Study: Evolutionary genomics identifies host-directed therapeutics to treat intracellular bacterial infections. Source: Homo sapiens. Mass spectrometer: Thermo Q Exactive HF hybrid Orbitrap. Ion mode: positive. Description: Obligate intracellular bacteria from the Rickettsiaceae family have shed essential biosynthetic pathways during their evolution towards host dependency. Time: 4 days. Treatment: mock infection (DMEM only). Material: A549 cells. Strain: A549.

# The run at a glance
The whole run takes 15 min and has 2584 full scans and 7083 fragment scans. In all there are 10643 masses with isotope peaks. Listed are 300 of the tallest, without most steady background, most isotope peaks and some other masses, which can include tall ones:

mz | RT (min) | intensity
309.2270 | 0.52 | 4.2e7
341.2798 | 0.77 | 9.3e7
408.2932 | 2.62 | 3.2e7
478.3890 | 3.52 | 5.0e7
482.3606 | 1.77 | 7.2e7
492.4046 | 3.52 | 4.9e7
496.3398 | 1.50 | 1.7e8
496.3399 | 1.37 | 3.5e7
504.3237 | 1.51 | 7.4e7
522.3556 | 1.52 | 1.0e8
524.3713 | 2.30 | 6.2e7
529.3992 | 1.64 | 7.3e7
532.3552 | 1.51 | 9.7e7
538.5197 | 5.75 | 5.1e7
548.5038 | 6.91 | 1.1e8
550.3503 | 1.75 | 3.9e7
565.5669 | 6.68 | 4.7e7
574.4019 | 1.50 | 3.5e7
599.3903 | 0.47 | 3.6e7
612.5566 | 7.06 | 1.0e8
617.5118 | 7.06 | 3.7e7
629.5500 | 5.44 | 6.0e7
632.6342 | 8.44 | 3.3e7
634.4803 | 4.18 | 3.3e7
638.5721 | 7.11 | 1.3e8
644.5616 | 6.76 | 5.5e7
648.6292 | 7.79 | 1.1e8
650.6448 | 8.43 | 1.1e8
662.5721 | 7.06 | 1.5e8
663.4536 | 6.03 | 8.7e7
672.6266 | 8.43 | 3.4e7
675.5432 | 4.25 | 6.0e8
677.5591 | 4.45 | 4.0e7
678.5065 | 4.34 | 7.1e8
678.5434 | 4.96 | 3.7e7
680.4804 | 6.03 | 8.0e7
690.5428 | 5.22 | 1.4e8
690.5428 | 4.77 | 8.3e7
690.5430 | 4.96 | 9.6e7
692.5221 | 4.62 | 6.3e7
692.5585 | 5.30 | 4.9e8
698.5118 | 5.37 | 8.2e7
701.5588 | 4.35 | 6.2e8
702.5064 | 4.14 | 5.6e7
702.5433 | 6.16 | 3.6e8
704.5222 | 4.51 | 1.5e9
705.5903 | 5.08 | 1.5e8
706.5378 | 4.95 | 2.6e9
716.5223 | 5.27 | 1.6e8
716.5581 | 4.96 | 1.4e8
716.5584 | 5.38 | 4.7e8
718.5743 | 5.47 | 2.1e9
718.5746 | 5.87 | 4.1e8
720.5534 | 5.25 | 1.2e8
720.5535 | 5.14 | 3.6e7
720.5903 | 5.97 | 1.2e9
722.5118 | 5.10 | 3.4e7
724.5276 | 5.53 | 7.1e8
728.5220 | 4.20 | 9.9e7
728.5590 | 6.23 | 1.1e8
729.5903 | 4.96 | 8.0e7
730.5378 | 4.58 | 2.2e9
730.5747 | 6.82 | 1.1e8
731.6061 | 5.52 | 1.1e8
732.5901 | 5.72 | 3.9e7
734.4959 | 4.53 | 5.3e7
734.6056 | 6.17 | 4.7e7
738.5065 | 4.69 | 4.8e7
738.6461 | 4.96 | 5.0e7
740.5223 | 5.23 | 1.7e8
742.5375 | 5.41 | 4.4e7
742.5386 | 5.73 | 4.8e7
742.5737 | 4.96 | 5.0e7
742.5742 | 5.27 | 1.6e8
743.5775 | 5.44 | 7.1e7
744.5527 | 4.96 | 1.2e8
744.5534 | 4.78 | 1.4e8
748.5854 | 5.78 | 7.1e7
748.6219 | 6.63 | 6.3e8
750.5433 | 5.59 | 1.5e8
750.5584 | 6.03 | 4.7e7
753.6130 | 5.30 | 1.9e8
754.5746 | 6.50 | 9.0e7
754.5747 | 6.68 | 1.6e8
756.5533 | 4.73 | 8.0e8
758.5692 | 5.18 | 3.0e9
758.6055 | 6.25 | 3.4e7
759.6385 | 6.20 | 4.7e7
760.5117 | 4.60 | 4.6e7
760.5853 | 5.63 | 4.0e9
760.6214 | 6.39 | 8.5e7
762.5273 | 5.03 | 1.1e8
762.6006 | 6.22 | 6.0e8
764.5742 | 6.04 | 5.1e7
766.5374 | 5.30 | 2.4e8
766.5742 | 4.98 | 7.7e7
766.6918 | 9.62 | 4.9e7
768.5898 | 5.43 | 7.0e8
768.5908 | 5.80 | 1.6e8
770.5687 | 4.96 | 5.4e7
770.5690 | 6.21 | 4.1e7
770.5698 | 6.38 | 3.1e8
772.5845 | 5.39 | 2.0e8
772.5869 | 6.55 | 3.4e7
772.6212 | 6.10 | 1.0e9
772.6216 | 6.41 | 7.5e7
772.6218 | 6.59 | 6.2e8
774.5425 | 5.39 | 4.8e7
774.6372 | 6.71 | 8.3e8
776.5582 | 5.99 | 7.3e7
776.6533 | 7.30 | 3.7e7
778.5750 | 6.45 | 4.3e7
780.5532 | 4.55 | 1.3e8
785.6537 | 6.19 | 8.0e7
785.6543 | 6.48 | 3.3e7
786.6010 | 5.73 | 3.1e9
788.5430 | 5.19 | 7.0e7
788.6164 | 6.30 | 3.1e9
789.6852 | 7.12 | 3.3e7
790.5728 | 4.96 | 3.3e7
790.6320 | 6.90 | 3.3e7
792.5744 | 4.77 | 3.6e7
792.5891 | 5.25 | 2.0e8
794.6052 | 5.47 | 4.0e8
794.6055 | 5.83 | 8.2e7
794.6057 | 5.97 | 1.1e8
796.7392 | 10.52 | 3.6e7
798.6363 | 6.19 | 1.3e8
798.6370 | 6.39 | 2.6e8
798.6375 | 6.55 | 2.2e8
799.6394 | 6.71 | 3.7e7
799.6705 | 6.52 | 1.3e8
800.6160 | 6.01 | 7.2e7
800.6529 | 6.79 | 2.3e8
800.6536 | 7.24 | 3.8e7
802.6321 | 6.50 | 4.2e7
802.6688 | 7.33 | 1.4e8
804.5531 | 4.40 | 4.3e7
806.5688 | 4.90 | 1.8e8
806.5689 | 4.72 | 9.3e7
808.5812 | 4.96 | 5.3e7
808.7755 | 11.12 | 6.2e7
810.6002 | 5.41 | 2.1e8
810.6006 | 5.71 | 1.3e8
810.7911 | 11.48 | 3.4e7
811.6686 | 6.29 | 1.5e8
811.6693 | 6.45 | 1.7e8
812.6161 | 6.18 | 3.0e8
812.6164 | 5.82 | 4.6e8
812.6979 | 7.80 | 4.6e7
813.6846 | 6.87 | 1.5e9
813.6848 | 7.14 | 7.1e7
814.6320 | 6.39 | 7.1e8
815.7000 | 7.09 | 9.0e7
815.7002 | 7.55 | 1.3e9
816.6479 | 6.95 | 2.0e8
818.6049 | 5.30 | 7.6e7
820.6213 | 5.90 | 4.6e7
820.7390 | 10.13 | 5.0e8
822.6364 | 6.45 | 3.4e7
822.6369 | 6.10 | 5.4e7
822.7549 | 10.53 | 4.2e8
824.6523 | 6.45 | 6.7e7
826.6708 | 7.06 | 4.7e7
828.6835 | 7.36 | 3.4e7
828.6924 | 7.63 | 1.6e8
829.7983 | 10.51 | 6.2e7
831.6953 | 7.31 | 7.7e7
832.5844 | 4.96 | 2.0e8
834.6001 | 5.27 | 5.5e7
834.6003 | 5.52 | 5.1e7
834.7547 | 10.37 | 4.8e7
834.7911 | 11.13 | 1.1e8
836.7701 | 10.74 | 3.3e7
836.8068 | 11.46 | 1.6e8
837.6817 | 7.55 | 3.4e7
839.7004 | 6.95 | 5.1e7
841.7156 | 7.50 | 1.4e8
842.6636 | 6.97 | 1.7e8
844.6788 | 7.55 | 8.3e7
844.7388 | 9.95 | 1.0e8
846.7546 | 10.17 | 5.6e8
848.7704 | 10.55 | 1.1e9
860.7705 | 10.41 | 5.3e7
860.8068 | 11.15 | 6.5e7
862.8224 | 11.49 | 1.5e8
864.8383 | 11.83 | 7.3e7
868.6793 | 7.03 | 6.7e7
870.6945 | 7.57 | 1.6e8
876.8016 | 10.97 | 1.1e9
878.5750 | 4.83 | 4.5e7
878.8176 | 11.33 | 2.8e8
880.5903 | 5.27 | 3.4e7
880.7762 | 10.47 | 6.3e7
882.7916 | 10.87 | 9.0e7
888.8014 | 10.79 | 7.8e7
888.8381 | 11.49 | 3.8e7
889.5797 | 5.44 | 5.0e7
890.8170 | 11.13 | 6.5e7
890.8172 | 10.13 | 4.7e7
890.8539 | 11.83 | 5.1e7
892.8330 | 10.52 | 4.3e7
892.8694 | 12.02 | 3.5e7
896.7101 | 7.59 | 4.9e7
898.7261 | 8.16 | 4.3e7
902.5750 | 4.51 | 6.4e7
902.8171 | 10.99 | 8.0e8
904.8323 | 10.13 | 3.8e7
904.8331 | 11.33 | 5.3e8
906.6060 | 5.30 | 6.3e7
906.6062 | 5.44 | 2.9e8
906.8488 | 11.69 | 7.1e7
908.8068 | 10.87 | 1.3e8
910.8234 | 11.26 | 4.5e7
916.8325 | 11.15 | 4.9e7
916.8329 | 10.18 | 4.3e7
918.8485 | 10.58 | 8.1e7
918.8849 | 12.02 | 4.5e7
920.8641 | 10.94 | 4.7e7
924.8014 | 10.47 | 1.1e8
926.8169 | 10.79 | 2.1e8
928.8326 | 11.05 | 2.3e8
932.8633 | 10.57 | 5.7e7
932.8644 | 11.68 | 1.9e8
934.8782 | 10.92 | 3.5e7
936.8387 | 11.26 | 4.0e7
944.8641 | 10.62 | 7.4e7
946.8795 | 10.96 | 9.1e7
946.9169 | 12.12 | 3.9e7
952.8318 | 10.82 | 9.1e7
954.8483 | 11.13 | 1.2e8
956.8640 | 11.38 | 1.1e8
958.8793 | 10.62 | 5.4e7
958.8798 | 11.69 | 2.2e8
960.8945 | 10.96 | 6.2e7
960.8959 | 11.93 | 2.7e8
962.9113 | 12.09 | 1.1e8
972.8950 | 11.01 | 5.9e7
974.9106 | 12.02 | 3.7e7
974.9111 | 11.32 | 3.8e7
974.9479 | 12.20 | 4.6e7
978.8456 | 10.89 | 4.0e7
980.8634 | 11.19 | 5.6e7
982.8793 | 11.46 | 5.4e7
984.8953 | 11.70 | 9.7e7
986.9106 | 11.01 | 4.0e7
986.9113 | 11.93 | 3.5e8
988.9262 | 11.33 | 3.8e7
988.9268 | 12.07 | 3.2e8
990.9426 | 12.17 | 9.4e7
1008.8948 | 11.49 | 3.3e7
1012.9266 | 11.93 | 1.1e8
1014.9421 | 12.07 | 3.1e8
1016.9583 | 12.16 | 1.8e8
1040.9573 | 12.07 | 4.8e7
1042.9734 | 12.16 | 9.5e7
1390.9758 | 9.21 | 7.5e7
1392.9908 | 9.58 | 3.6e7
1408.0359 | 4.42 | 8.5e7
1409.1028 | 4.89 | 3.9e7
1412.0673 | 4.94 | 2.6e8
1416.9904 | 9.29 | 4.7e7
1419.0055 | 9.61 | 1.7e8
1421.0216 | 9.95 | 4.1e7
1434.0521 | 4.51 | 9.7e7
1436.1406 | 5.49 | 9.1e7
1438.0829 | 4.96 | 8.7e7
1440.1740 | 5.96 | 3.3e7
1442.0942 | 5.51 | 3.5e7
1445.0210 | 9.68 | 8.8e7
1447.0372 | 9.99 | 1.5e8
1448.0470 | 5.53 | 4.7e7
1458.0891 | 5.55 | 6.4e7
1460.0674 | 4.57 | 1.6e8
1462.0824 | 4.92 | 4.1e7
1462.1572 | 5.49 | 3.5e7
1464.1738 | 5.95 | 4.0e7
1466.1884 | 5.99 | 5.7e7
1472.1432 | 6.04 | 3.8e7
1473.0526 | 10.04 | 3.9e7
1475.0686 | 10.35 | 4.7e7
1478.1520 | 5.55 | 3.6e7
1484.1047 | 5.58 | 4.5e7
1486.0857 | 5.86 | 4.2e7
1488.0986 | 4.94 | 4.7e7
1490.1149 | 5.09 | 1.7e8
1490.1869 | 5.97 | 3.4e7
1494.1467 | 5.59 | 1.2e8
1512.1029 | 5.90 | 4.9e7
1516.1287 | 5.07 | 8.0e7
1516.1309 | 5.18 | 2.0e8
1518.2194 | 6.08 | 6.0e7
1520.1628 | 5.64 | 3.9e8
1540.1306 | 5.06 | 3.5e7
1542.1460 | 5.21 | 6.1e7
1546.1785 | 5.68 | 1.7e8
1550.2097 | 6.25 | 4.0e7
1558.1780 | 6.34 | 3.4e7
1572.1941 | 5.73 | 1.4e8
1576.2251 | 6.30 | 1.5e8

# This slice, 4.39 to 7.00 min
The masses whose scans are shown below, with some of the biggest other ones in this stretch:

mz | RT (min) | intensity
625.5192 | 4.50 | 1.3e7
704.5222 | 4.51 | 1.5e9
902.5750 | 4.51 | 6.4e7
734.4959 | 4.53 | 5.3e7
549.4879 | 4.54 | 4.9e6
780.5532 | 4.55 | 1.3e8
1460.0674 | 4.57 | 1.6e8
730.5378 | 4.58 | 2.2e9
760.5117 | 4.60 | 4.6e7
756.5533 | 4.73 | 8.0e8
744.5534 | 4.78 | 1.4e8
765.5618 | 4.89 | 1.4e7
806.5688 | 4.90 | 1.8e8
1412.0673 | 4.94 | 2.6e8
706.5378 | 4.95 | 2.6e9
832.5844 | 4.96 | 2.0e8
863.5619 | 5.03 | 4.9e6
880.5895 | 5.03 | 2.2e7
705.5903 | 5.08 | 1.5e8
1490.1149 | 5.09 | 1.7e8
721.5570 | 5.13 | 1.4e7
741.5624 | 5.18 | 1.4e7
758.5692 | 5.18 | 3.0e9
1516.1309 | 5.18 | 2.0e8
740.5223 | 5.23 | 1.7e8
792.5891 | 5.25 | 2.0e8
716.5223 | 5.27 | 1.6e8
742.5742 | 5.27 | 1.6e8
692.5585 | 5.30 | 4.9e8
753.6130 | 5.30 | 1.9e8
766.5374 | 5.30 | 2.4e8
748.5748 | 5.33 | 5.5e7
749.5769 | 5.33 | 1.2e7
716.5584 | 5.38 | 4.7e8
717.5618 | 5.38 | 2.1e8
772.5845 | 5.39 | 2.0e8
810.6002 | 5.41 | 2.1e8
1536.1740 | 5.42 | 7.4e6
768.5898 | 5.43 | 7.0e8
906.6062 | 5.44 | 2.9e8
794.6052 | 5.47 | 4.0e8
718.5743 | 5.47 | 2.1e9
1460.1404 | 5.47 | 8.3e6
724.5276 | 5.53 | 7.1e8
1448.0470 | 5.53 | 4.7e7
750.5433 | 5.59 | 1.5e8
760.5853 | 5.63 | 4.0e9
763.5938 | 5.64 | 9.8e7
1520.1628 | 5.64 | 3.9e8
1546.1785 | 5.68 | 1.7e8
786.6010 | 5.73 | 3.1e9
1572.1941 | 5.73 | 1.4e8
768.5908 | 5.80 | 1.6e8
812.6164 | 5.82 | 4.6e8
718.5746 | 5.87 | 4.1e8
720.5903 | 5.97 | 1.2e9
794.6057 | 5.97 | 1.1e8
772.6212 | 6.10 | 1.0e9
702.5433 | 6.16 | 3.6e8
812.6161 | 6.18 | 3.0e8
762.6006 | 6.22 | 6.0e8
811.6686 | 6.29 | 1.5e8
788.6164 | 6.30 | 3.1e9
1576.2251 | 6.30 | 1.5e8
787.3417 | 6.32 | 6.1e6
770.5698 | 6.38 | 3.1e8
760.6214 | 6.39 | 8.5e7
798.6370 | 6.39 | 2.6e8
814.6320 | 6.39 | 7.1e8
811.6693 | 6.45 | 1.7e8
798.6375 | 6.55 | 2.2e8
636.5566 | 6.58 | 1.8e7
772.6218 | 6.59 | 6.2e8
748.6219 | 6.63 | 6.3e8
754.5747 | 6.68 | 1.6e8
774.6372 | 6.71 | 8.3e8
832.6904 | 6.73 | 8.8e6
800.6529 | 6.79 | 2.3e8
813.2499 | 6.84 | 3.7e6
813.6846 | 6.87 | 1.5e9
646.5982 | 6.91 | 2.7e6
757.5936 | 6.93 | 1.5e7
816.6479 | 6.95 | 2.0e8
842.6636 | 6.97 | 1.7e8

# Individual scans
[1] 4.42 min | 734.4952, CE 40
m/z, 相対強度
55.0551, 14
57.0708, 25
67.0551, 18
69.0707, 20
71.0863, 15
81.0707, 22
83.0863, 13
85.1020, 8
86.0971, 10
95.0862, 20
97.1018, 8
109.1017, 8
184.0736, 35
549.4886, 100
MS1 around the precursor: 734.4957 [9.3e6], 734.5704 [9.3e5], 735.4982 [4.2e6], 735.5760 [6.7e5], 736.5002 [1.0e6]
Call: PS 32:1, C38H72NO10P, [M+H]+; phosphatidylserine by its class-specific fragments. Sum composition; the individual chains are not resolved.
Fragment ions: 55.0551 C4H7+; 57.0708 C4H9+; 67.0551 C5H7+; 69.0707 C5H9+; 71.0863 C5H11+; 81.0707 C6H9+; 83.0863 C6H11+; 85.1020 C6H13+; 95.0862 C7H11+; 97.1018 C7H13+; 109.1017 C8H13+

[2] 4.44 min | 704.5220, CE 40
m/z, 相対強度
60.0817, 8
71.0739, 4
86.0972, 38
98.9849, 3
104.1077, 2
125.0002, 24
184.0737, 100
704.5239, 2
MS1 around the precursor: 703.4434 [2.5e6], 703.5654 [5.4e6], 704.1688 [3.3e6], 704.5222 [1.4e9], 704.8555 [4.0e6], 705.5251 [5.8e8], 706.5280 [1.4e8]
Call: PC 30:1, C38H74NO8P, [M+H]+; phosphatidylcholine by its class-specific fragments.
Fragment ions: 60.0817 C3H10N+; 86.0972 C5H12N+; 125.0002 C2H6O4P+; 184.0737 C5H15NO4P+; 704.5239 C38H75NO8P+ precursor

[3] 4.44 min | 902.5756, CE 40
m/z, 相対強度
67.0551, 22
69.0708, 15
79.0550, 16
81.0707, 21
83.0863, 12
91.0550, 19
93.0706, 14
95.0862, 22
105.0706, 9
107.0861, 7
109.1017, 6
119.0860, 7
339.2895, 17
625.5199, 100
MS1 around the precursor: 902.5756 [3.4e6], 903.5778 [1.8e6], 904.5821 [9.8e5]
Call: Fragments are those of a phosphatidylinositol. Mass fits PI 38:5, C47H81O13P, as [M+NH4]+.
Fragment ions: 67.0551 C5H7+; 69.0708 C5H9+; 79.0550 C6H7+; 81.0707 C6H9+; 83.0863 C6H11+; 91.0550 C7H7+; 93.0706 C7H9+; 95.0862 C7H11+; 105.0706 C8H9+; 107.0861 C8H11+; 109.1017 C8H13+; 119.0860 C9H11+; 625.5199 C34H74O7P+

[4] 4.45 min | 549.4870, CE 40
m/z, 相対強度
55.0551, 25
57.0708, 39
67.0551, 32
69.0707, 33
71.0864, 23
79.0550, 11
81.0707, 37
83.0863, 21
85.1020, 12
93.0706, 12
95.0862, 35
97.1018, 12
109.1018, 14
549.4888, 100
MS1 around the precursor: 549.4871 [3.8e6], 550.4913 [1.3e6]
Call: Likely formula C35H66O5 ([M+H-H2O]+, ion C35H65O4+). Estimated probability 0.97.
Fragment ions: 55.0551 C4H7+; 57.0708 C4H9+; 67.0551 C5H7+; 69.0707 C5H9+; 71.0864 C5H11+; 79.0550 C6H7+; 81.0707 C6H9+; 83.0863 C6H11+; 85.1020 C6H13+; 93.0706 C7H9+; 95.0862 C7H11+; 97.1018 C7H13+; 109.1018 C8H13+; 549.4888 C35H65O4+ precursor

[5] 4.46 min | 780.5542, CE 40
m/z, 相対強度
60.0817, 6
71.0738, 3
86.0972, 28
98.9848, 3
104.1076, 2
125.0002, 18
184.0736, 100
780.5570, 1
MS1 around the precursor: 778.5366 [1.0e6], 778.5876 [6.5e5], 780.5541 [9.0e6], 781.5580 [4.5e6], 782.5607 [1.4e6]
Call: Level 3: PC 36:5 | C44H78NO8P | [M+H]+.
Fragment ions: 60.0817 C3H10N+; 86.0972 C5H12N+; 125.0002 C2H6O4P+; 184.0736 C5H15NO4P+; 780.5570 C44H79NO8P+ precursor

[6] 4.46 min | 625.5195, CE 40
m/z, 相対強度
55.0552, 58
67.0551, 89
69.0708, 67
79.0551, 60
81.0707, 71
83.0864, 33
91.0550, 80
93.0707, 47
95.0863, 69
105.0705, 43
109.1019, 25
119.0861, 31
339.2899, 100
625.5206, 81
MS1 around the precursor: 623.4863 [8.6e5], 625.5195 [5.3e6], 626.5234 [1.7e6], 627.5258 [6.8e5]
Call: Comes out with scan 3, whose fragments include this mass, so it may be a piece formed before the scan. Going by this scan only: Ion formula C41H69O4+; adduct and structure open. Estimated probability 0.99. Likely class: Glycerolipids.
Fragment ions: 55.0552 C4H7+; 67.0551 C5H7+; 69.0708 C5H9+; 79.0551 C6H7+; 81.0707 C6H9+; 83.0864 C6H11+; 91.0550 C7H7+; 93.0707 C7H9+; 95.0863 C7H11+; 105.0705 C8H9+; 109.1019 C8H13+; 119.0861 C9H11+; 625.5206 C41H69O4+ precursor

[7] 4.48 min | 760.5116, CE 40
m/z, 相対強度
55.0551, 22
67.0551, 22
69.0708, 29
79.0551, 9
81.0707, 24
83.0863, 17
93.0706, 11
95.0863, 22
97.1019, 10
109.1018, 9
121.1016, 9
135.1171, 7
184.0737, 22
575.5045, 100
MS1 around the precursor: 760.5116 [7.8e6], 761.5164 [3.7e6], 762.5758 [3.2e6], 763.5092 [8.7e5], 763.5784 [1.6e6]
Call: PS 34:2, C40H74NO10P, [M+H]+; phosphatidylserine by its class-specific fragments.
Fragment ions: 55.0551 C4H7+; 67.0551 C5H7+; 69.0708 C5H9+; 79.0551 C6H7+; 81.0707 C6H9+; 83.0863 C6H11+; 93.0706 C7H9+; 95.0863 C7H11+; 97.1019 C7H13+; 109.1018 C8H13+; 121.1016 C9H13+; 135.1171 C10H15+

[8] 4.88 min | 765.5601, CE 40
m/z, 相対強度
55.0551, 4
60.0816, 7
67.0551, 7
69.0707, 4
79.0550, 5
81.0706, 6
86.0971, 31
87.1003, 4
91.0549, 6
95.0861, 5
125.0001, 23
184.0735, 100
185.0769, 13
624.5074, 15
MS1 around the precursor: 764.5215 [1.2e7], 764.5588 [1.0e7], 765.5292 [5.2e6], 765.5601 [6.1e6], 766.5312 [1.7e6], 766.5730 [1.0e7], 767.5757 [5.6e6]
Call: Likely the lipid PC O-36:6 (C44H78NO7P, [M+H]+). The selected precursor is its M+1 isotope peak. Estimated probability 0.82.

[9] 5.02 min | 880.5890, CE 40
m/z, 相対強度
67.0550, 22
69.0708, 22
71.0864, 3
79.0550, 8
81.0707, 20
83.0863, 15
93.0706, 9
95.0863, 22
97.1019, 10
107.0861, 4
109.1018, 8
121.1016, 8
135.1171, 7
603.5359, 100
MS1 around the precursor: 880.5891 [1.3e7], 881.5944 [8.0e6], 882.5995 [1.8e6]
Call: PI 36:2, C45H83O13P, [M+NH4]+; phosphatidylinositol by its class-specific fragments. Only the total of carbons and double bonds is known.
Fragment ions: 67.0550 C5H7+; 69.0708 C5H9+; 79.0550 C6H7+; 81.0707 C6H9+; 83.0863 C6H11+; 93.0706 C7H9+; 95.0863 C7H11+; 97.1019 C7H13+; 107.0861 C8H11+; 109.1018 C8H13+; 121.1016 C9H13+; 135.1171 C10H15+

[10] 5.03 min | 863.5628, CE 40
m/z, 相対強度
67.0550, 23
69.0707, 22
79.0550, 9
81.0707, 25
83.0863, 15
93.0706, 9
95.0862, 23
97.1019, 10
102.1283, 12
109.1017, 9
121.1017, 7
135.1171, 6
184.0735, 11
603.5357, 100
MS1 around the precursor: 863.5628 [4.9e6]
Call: Comes out with scan 9, and the two masses fit one molecule, C45H83O13P, as [M+NH4]+ there and [M+H]+ here. The ion is then C45H84O13P+.
Fragment ions: 67.0550 C5H7+; 69.0707 C5H9+; 79.0550 C6H7+; 81.0707 C6H9+; 83.0863 C6H11+; 93.0706 C7H9+; 95.0862 C7H11+; 97.1019 C7H13+; 109.1017 C8H13+; 121.1017 C9H13+; 135.1171 C10H15+

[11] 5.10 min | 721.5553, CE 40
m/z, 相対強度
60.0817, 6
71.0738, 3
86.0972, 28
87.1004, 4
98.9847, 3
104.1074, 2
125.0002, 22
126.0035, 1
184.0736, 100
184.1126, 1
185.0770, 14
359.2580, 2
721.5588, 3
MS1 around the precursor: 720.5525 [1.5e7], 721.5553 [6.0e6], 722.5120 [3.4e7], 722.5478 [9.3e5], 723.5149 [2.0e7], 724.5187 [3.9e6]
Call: Ion formula probably C39H79NO8P+. The selected precursor is its M+1 isotope peak. Estimated probability 0.88.

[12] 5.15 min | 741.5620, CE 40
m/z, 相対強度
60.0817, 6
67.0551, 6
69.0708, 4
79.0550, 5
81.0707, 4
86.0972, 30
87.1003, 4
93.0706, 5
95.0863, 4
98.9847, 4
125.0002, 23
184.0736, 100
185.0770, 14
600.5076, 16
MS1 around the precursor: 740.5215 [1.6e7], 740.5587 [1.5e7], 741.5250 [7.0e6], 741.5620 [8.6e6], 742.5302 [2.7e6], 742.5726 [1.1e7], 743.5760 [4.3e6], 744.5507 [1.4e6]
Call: Ion formula probably C42H79NO7P+.

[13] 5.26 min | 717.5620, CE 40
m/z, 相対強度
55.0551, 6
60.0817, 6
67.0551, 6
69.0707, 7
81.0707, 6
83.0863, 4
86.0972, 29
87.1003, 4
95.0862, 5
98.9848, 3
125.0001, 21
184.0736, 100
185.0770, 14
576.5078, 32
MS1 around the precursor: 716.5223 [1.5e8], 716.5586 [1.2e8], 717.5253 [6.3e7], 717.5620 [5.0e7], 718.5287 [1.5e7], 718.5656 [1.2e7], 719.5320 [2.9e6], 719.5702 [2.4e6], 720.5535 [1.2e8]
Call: [M+H]+ of PC O-32:2, C40H78NO7P. The selected precursor is its M+1 isotope peak. Estimated probability 0.92. The spectrum may be mixed.

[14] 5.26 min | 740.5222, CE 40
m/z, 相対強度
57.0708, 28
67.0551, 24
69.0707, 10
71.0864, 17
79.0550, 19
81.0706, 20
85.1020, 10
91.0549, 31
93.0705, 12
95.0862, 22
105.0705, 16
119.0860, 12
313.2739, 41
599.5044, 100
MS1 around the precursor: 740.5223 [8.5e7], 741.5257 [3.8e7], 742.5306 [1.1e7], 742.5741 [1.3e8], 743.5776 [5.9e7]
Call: Ion formula C41H75NO8P+; adduct and structure open. Estimated probability 1.00. Likely class: Glycerophospholipids.
Fragment ions: 57.0708 C4H9+; 67.0551 C5H7+; 69.0707 C5H9+; 71.0864 C5H11+; 79.0550 C6H7+; 81.0706 C6H9+; 85.1020 C6H13+; 91.0549 C7H7+; 93.0705 C7H9+; 95.0862 C7H11+; 105.0705 C8H9+; 119.0860 C9H11+

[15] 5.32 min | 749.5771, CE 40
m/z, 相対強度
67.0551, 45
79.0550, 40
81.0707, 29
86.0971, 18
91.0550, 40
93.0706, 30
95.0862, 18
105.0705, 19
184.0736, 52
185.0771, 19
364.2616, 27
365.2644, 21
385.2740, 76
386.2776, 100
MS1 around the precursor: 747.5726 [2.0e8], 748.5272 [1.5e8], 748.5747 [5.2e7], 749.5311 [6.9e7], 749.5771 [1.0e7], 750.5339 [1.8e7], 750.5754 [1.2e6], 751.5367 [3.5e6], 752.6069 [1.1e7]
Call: By mass alone: 105.0705 C8H9+, 95.0862 C7H11+, 93.0706 C7H9+, 91.0550 C7H7+, 86.0971 C5H12N+, 81.0707 C6H9+, 79.0550 C6H7+, 67.0551 C5H7+. The spectrum may be mixed.

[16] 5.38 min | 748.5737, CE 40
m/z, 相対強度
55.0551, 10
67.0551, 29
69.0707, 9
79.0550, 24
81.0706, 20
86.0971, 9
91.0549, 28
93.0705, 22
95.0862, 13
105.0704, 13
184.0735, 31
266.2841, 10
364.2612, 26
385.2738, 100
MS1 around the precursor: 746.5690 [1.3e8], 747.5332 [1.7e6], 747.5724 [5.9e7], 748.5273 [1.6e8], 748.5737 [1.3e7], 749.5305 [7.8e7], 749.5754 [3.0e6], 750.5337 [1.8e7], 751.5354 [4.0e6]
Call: By mass alone: 105.0704 C8H9+, 95.0862 C7H11+, 93.0705 C7H9+, 91.0549 C7H7+, 86.0971 C5H12N+, 81.0706 C6H9+, 79.0550 C6H7+, 69.0707 C5H9+, 67.0551 C5H7+. The spectrum may be mixed.

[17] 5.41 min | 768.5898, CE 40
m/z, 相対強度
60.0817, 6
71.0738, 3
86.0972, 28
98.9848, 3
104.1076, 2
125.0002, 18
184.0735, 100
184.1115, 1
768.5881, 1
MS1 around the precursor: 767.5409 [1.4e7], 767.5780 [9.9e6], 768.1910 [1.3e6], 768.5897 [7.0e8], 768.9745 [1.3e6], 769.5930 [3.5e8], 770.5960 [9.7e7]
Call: ether phosphatidylcholine; PC O-36:4; C44H82NO7P; [M+H]+.
Fragment ions: 60.0817 C3H10N+; 86.0972 C5H12N+; 125.0002 C2H6O4P+; 184.0735 C5H15NO4P+; 768.5881 C44H83NO7P+ precursor

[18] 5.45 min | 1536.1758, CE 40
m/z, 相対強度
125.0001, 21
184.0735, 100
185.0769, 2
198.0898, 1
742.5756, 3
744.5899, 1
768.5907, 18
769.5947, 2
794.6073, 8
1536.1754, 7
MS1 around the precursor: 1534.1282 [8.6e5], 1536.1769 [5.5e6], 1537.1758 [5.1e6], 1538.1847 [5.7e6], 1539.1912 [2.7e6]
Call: Elutes with scan 17, and together they fit one molecule, C44H82NO7P, as [M+H]+ there and [2M+H]+ here. Likely the lipid PC O-36:4 (C44H82NO7P, [2M+H]+). This ion alone may not settle the call. Estimated probability 0.79.
Fragment ions: 125.0001 C2H6O4P+; 184.0735 C5H15NO4P+; 1536.1754 C88H165N2O14P2+ precursor

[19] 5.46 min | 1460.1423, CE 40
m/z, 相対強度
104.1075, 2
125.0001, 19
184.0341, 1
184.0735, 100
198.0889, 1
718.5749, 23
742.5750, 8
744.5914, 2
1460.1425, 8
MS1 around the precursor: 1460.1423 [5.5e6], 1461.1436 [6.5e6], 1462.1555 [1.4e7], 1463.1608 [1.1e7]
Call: Ion formula probably C82H161N2O14P2+.
Fragment ions: 125.0001 C2H6O4P+; 184.0735 C5H15NO4P+; 1460.1425 C82H161N2O14P2+ precursor

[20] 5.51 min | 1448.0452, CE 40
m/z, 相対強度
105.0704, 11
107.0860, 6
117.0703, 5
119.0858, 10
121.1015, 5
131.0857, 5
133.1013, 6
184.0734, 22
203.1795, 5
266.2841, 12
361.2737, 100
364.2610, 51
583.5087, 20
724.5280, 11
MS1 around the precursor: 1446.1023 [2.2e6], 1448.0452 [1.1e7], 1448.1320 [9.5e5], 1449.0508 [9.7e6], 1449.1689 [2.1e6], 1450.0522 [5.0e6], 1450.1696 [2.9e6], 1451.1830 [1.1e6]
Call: Ion formula C82H149N2O14P2+; adduct and structure open. This ion alone may not settle the call.

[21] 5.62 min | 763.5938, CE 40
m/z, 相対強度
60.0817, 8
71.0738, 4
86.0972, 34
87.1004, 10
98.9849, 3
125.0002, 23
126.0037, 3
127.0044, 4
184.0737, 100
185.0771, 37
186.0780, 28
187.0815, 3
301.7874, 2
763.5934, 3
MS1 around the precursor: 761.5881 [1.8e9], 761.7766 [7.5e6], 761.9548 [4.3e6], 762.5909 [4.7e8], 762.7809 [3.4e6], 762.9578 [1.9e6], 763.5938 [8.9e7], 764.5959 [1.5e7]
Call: Ion formula probably C41H84N2O8P+. Estimated probability 0.68.
Fragment ions: 60.0817 C3H10N+; 86.0972 C5H12N+; 125.0002 C2H6O4P+; 184.0737 C5H15NO4P+; 763.5934 C41H84N2O8P+ precursor

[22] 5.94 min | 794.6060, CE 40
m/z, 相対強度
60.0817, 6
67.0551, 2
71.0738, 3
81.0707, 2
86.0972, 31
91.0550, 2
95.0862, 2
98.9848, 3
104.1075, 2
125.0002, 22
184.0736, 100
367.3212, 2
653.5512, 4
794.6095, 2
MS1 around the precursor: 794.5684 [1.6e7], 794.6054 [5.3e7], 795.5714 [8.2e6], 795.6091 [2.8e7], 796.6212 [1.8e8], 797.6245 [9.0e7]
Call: ether phosphatidylcholine; PC O-38:5; C46H84NO7P; [M+H]+.
Fragment ions: 60.0817 C3H10N+; 86.0972 C5H12N+; 125.0002 C2H6O4P+; 184.0736 C5H15NO4P+; 653.5512 C36H78O7P+; 794.6095 C46H85NO7P+ precursor

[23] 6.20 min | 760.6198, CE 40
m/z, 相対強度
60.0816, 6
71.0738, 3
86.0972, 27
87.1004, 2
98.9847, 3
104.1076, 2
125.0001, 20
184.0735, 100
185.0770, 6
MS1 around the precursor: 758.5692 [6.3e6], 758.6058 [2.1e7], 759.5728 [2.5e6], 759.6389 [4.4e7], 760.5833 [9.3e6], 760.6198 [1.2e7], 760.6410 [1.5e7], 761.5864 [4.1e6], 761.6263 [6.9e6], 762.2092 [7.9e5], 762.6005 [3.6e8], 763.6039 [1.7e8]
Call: Likely the lipid PC O-35:1 (C43H86NO7P, [M+H]+). Estimated probability 0.90. The spectrum may be mixed.
Fragment ions: 60.0816 C3H10N+; 86.0972 C5H12N+; 125.0001 C2H6O4P+; 184.0735 C5H15NO4P+

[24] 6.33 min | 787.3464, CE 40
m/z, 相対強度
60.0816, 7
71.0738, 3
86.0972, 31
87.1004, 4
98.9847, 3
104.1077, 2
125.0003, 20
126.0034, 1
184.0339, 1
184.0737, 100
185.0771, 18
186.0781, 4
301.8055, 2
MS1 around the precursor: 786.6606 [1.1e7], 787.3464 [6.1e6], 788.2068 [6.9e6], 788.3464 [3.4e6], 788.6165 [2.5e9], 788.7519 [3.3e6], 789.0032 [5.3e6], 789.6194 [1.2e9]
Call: By mass alone: 86.0972 C5H12N+, 60.0816 C3H10N+.

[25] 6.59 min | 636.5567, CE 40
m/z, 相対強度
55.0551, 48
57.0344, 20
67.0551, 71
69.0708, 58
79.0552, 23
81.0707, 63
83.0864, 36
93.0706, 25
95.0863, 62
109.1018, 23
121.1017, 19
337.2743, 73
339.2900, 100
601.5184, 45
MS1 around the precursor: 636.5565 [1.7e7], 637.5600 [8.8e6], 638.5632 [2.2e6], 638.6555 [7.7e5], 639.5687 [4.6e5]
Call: Ion formula C39H74NO5+; adduct and structure open. Estimated probability 1.00. Likely class: Glycerolipids.
Fragment ions: 55.0551 C4H7+; 57.0344 C3H5O+; 67.0551 C5H7+; 69.0708 C5H9+; 79.0552 C6H7+; 81.0707 C6H9+; 83.0864 C6H11+; 93.0706 C7H9+; 95.0863 C7H11+; 109.1018 C8H13+; 121.1017 C9H13+

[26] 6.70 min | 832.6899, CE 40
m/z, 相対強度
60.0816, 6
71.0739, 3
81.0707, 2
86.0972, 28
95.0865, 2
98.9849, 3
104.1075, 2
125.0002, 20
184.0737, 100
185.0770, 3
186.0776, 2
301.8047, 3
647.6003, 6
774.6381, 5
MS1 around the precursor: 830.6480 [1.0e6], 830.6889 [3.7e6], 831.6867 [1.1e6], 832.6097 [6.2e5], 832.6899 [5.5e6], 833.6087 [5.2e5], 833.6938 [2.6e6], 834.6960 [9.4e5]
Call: By mass alone: 86.0972 C5H12N+, 60.0816 C3H10N+.

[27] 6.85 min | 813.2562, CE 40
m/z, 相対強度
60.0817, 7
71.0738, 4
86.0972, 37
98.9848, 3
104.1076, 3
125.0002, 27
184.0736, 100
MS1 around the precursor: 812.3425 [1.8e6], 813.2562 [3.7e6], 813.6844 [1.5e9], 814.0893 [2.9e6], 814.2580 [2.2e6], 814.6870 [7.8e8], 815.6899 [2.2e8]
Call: By mass alone: 86.0972 C5H12N+, 60.0817 C3H10N+. The spectrum may be mixed.

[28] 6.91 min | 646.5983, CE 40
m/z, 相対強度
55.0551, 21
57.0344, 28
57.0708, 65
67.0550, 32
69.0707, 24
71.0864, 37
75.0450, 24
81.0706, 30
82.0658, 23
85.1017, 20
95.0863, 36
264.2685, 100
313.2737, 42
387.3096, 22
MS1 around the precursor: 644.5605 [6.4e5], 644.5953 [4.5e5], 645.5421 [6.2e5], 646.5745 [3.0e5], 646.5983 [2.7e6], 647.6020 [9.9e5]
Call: By mass alone: 95.0863 C7H11+, 85.1017 C6H13+, 82.0658 C5H8N+, 81.0706 C6H9+, 75.0450 C3H7O2+, 71.0864 C5H11+, 69.0707 C5H9+, 67.0550 C5H7+.

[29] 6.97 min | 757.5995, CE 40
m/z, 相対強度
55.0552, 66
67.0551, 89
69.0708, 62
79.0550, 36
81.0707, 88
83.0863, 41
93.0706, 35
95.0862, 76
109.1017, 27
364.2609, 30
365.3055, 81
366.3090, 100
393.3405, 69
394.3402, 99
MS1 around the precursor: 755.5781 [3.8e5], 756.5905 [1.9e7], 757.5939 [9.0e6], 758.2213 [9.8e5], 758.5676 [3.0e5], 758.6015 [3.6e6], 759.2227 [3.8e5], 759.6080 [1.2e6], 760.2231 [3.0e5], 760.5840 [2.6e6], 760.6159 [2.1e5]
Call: By mass alone: 109.1017 C8H13+, 95.0862 C7H11+, 93.0706 C7H9+, 83.0863 C6H11+, 81.0707 C6H9+, 79.0550 C6H7+, 69.0708 C5H9+, 67.0551 C5H7+.

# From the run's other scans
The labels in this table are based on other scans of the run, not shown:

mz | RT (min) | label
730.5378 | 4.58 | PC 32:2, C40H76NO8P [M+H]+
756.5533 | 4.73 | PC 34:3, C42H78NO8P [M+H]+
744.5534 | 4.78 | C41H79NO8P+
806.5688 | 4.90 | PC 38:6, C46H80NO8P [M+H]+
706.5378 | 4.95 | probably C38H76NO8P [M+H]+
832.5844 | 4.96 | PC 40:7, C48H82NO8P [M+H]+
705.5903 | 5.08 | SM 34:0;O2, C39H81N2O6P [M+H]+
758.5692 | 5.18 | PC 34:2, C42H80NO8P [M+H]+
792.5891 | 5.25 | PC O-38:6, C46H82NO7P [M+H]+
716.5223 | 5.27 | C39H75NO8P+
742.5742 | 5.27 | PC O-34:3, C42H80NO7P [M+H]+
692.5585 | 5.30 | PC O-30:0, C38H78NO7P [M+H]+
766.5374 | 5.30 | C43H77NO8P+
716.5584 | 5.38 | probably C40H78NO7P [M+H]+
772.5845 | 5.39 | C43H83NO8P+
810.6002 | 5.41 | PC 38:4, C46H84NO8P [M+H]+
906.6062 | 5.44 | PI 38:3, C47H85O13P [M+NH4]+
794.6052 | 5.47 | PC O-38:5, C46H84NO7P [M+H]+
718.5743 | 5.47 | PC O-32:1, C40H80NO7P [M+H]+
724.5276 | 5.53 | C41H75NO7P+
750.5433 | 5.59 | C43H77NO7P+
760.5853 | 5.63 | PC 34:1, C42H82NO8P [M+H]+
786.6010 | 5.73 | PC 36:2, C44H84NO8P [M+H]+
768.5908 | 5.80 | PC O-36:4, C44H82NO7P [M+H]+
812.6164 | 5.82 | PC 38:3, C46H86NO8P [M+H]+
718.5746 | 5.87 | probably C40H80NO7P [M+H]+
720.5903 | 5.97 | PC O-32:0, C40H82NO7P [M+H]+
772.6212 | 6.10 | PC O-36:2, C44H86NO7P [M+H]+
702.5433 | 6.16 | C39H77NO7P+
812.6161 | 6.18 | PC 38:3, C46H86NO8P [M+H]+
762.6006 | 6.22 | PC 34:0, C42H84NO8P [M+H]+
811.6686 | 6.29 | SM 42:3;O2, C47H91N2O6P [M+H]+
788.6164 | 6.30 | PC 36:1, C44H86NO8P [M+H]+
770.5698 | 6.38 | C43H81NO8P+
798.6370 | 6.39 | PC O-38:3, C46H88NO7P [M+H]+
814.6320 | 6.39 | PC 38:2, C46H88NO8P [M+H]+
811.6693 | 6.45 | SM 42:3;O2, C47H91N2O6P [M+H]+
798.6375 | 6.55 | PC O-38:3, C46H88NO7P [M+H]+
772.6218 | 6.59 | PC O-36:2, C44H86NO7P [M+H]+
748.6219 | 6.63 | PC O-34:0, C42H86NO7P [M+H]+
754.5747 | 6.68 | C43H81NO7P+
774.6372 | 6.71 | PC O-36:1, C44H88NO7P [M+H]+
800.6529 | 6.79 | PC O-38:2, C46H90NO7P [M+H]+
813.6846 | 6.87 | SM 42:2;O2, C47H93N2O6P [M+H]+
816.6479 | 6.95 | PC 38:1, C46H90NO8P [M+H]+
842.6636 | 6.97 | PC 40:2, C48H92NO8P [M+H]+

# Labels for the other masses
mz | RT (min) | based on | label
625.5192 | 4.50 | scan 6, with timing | C41H69O4+, probably an in-source fragment of the molecule that gives 902.5750 (PI 38:5)
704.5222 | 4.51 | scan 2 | PC 30:1, C38H74NO8P [M+H]+
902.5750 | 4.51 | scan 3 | PI 38:5, C47H81O13P [M+NH4]+
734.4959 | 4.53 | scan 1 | PS 32:1, C38H72NO10P [M+H]+
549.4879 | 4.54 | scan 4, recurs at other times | probably C35H66O5 [M+H-H2O]+ (perhaps background, or a peak's tail)
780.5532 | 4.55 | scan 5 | PC 36:5, C44H78NO8P [M+H]+
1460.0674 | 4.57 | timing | probably [2M+H]+ of the molecule that gives 730.5378 (PC 32:2)
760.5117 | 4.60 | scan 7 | PS 34:2, C40H74NO10P [M+H]+
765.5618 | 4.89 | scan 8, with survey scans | probably an isotope peak of 764.5585
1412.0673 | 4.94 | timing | probably [2M+H]+ of the molecule that gives 706.5378 (C38H76NO8P)
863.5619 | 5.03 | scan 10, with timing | probably [M+H]+ of the molecule that gives 880.5895 (PI 36:2)
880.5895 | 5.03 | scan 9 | PI 36:2, C45H83O13P [M+NH4]+
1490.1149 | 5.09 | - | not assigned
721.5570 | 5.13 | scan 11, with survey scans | probably an isotope peak of 720.5535
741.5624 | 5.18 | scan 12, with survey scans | probably an isotope peak of 740.5590
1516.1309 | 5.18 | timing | probably [2M+H]+ of the molecule that gives 758.5692 (PC 34:2)
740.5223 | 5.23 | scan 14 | C41H75NO8P+
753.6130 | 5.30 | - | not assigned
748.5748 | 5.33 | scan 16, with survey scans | probably an isotope peak of 746.5692
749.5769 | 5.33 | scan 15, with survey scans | probably an isotope peak of 746.5692
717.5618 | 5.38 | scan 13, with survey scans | probably an isotope peak of 716.5584
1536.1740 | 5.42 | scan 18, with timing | probably [2M+H]+ of the molecule that gives 768.5898 (PC O-36:4)
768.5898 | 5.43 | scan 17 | PC O-36:4, C44H82NO7P [M+H]+
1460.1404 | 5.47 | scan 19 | tentatively C82H161N2O14P2+
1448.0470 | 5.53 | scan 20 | probably C82H149N2O14P2+
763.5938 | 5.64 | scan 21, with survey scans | probably an isotope peak of 760.5853, and not the ion that its scan alone suggests
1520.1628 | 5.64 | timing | probably [2M+H]+ of the molecule that gives 760.5853 (PC 34:1)
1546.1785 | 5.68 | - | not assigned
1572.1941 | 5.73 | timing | probably [2M+H]+ of the molecule that gives 786.6010 (PC 36:2)
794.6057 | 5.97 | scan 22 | PC O-38:5, C46H84NO7P [M+H]+
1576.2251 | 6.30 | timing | probably [2M+H]+ of the molecule that gives 788.6164 (PC 36:1)
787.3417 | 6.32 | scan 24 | not assigned
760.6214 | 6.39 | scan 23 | likely PC O-35:1, C43H86NO7P [M+H]+ (the spectrum may be mixed)
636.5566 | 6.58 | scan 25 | C39H74NO5+
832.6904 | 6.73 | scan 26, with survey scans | probably an isotope peak of 829.6811
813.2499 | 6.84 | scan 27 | not assigned
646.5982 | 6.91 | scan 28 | not assigned
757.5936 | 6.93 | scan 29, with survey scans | probably an isotope peak of 756.5903

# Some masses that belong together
- At 4.51 min, 2 masses probably come from one molecule, PI 38:5 (C47H81O13P): 902.5750 [M+NH4]+ and 625.5192 fragment.
- At 4.58 min, 2 masses probably come from one molecule, PC 32:2 (C40H76NO8P): 730.5378 [M+H]+ and 1460.0674 [2M+H]+.
- At 4.95 min, 2 masses probably come from one molecule, C38H76NO8P: 706.5378 [M+H]+ and 1412.0673 [2M+H]+.
- At 5.03 min, 2 masses probably come from one molecule, PI 36:2 (C45H83O13P): 880.5895 [M+NH4]+ and 863.5619 [M+H]+.
- At 5.18 min, 2 masses probably come from one molecule, PC 34:2 (C42H80NO8P): 758.5692 [M+H]+ and 1516.1309 [2M+H]+.
- At 5.43 min, 2 masses probably come from one molecule, PC O-36:4 (C44H82NO7P): 768.5898 [M+H]+ and 1536.1740 [2M+H]+.
- At 5.63 min, 2 masses probably come from one molecule, PC 34:1 (C42H82NO8P): 760.5853 [M+H]+ and 1520.1628 [2M+H]+.
- At 5.73 min, 2 masses probably come from one molecule, PC 36:2 (C44H84NO8P): 786.6010 [M+H]+ and 1572.1941 [2M+H]+.
- At 6.30 min, 2 masses probably come from one molecule, PC 36:1 (C44H86NO8P): 788.6164 [M+H]+ and 1576.2251 [2M+H]+.